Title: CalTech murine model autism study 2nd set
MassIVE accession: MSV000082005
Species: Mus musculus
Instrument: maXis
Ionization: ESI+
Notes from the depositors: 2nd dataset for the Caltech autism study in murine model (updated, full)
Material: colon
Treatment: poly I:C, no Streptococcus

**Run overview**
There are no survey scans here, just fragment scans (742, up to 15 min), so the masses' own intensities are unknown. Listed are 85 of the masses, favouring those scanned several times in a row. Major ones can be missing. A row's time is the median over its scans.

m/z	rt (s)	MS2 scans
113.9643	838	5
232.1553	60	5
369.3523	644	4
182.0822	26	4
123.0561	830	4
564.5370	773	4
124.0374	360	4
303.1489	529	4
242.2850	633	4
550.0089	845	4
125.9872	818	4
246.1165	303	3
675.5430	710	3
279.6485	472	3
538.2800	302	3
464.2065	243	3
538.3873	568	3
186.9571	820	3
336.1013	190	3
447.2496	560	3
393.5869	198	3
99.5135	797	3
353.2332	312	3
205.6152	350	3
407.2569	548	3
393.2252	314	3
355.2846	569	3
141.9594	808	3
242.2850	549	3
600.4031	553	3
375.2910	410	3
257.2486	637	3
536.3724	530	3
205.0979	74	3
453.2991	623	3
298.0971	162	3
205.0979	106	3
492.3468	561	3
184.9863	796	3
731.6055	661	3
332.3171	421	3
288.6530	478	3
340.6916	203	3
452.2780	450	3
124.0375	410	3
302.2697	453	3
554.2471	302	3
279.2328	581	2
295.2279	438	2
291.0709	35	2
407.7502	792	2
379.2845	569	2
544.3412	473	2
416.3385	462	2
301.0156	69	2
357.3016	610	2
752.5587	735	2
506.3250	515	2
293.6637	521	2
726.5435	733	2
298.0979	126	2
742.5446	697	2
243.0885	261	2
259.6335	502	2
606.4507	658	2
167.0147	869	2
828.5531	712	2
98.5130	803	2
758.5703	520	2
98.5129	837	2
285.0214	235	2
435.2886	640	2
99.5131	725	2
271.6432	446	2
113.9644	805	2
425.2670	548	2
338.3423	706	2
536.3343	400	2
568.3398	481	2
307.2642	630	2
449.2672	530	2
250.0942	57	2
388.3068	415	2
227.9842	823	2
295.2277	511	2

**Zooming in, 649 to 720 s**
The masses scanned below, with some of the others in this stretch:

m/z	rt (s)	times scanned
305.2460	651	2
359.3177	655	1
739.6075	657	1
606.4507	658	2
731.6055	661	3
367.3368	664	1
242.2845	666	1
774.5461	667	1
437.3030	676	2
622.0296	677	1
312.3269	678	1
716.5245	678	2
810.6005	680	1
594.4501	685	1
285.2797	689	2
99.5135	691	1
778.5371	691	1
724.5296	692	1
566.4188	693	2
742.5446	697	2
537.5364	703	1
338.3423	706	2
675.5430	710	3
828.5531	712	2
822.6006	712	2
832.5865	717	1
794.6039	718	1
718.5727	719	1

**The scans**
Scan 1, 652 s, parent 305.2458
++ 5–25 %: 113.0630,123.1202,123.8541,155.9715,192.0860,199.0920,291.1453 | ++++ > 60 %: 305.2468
Composition C18H34NaO2+; not identified further. This ion alone may not settle the call.

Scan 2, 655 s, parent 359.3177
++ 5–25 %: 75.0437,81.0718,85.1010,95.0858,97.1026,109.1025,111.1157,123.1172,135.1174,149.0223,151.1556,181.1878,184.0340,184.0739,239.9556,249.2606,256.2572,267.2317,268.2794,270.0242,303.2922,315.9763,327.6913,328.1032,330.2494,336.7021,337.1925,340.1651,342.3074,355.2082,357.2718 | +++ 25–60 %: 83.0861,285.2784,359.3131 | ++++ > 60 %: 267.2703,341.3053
Ion C21H43O4+, likely [M+H]+ of C21H42O4; structure open.
Peaks:
- 75.0437: C3H7O2+
- 83.0861: C6H11+
- 85.1010: C6H13+
- 95.0858: C7H11+
- 97.1026: C7H13+
- 109.1025: C8H13+
- 123.1172: C9H15+
- 135.1174: C10H15+
- 267.2703: C18H35O+ loss of C3H8O3
- 285.2784: C18H37O2+ loss of C3H6O2
- 303.2922: C18H39O3+ loss of C3H4O
- 341.3053: C21H41O3+ loss of H2O
- 359.3131: C21H43O4+ precursor

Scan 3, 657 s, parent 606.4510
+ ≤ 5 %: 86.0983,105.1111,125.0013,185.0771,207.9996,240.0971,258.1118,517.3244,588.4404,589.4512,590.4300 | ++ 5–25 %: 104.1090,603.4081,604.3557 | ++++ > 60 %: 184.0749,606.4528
Tentatively the lipid LPC 24:1 (C32H64NO7P, [M+H]+). This scan alone may not settle the call.
Peaks:
- 125.0013: C2H6O4P+
- 184.0749: C5H15NO4P+
- 588.4404: C32H63NO6P+ loss of H2O
- 606.4528: C32H65NO7P+ precursor

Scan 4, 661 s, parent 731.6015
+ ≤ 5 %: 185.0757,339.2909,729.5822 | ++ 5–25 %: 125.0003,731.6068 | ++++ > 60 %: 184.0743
Composition C41H84N2O6P+; not identified further. Likely class: Sphingolipids.
Peaks:
- 125.0003: C2H6O4P+
- 184.0743: C5H15NO4P+
- 731.6068: C41H84N2O6P+ precursor

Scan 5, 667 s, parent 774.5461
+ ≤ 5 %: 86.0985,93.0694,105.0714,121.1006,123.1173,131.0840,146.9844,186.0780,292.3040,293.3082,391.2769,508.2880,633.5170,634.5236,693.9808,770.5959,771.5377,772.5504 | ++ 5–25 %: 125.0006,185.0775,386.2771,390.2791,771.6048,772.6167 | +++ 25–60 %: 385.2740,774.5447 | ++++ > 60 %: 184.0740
Composition C45H77NO7P+; not identified further. Likely class: Glycerophospholipids.
Peaks:
- 125.0006: C2H6O4P+
- 184.0740: C5H15NO4P+
- 774.5447: C45H77NO7P+ precursor

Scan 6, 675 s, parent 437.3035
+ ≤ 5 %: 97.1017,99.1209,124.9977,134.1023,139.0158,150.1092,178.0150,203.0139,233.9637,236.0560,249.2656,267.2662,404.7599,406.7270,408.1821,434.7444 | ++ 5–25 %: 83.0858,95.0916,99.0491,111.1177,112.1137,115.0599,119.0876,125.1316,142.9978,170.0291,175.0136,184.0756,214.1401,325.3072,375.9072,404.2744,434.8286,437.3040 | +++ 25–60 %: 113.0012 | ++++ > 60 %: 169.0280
Ion formula probably C22H46O6P+.

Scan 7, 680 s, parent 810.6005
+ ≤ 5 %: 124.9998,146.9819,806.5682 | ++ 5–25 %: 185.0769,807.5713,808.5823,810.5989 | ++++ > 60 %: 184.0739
Ion C46H85NO8P+, likely [M+H]+ of C46H84NO8P; structure open. Likely class: Glycerophospholipids.
Peaks:
- 184.0739: C5H15NO4P+
- 810.5989: C46H85NO8P+ precursor

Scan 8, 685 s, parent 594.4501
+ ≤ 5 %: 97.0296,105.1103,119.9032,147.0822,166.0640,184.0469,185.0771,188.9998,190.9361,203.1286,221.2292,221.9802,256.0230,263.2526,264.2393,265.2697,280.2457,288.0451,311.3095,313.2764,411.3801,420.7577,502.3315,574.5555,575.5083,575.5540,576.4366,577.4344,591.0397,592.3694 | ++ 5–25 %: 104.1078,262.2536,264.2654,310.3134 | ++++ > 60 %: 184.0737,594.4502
LPC 23:0, C31H64NO7P, [M+H]+; lysophosphatidylcholine by its class-specific fragments.
Peaks:
- 104.1078: C5H14NO+
- 184.0737: C5H15NO4P+
- 262.2536: C18H32N+
- 310.3134: C20H40NO+
- 313.2764: C19H37O3+
- 576.4366: C31H63NO6P+ loss of H2O
- 594.4502: C31H65NO7P+ precursor

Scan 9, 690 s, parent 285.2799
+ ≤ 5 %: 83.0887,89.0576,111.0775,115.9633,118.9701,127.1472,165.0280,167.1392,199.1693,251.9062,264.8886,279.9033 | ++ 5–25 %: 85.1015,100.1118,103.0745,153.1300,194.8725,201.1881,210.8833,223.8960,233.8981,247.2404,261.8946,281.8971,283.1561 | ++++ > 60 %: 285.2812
Ion formula probably C18H37O2+.

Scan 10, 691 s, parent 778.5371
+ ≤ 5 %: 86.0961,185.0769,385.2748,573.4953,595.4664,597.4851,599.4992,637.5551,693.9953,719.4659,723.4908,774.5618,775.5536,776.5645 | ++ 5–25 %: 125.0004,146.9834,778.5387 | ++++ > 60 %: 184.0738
[M+H]+ of PC 36:6, C44H76NO8P.
Peaks:
- 125.0004: C2H6O4P+
- 184.0738: C5H15NO4P+
- 778.5387: C44H77NO8P+ precursor

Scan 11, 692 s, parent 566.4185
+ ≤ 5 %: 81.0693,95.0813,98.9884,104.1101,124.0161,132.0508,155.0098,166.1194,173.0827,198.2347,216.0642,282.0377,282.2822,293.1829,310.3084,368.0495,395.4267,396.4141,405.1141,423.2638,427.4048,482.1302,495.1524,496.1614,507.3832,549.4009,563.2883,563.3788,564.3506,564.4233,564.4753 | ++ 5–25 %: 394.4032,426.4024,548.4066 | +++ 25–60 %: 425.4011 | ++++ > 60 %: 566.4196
[M+H]+ of LPE 24:0, C29H60NO7P (rule-based lipid annotation).
Peaks:
- 216.0642: C5H15NO6P+
- 282.2822: C18H36NO+
- 394.4032: C26H52NO+ loss of C3H9O6P
- 425.4011: C27H53O3+ loss of C2H8NO4P
- 548.4066: C29H59NO6P+ loss of H2O
- 566.4196: C29H61NO7P+ precursor

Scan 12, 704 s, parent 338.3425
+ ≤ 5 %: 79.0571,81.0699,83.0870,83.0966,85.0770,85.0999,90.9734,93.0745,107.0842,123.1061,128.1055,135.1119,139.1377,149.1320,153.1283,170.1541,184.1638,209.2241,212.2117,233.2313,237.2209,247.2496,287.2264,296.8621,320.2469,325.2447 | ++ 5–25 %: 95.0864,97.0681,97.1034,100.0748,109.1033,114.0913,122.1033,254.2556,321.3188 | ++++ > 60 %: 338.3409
Composition C22H44NO+; not identified further. This scan alone may not settle the call.

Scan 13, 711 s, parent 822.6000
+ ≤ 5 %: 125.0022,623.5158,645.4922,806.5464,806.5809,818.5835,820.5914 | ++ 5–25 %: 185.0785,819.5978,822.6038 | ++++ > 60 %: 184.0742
Composition C47H85NO8P+; not identified further. Likely class: Glycerophospholipids.
Peaks:
- 184.0742: C5H15NO4P+
- 822.6038: C47H85NO8P+ precursor

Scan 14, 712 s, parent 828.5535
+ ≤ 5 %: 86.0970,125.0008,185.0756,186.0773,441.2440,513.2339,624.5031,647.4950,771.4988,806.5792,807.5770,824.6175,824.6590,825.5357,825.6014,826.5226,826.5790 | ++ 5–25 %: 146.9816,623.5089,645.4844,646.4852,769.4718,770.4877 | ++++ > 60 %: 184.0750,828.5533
Ion formula probably C46H80NNaO8P+. Likely class: Glycerophospholipids.
Peaks:
- 146.9816: C2H5NaO4P+
- 770.4877: C43H72NaO8P+•
- 771.4988: C43H73NaO8P+ loss of C3H7N
- 828.5533: C46H80NNaO8P+ precursor

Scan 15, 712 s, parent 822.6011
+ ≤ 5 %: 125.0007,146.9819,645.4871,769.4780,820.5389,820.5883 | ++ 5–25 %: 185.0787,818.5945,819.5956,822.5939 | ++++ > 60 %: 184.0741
Ion formula probably C47H85NO8P+.
Peaks:
- 184.0741: C5H15NO4P+
- 822.5939: C47H85NO8P+ precursor

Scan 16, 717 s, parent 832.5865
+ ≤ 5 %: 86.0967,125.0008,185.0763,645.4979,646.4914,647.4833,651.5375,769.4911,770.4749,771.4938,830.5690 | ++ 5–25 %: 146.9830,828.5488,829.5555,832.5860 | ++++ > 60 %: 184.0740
Ion C48H83NO8P+, likely [M+H]+ of C48H82NO8P; structure open.
Peaks:
- 184.0740: C5H15NO4P+
- 832.5860: C48H83NO8P+ precursor

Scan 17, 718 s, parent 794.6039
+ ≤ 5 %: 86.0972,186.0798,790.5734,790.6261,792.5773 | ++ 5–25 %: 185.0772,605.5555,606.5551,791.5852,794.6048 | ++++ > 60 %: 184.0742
Level 3: PC O-38:5 | C46H84NO7P | [M+H]+.
Peaks:
- 184.0742: C5H15NO4P+
- 794.6048: C46H85NO7P+ precursor

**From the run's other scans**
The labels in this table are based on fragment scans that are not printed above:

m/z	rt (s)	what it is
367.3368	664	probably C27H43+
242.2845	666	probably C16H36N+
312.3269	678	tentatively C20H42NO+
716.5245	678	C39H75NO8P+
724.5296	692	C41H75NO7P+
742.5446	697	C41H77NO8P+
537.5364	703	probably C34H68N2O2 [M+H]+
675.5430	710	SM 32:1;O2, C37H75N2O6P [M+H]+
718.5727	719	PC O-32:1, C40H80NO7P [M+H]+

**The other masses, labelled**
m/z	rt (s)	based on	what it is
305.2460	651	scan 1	probably C18H34NaO2+
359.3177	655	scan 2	probably C21H42O4 [M+H]+
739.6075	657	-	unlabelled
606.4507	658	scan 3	tentatively LPC 24:1, C32H64NO7P [M+H]+
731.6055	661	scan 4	C41H84N2O6P+
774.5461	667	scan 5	C45H77NO7P+
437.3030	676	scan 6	tentatively C22H46O6P+
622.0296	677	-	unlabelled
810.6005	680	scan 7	probably C46H84NO8P [M+H]+
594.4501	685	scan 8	LPC 23:0, C31H64NO7P [M+H]+
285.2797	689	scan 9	tentatively C18H37O2+
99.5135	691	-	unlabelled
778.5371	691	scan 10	PC 36:6, C44H76NO8P [M+H]+
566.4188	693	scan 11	LPE 24:0, C29H60NO7P [M+H]+
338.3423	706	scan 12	probably C22H44NO+
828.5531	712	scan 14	tentatively C46H80NNaO8P+
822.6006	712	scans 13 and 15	C47H85NO8P+
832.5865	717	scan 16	probably C48H82NO8P [M+H]+
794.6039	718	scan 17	PC O-38:5, C46H84NO7P [M+H]+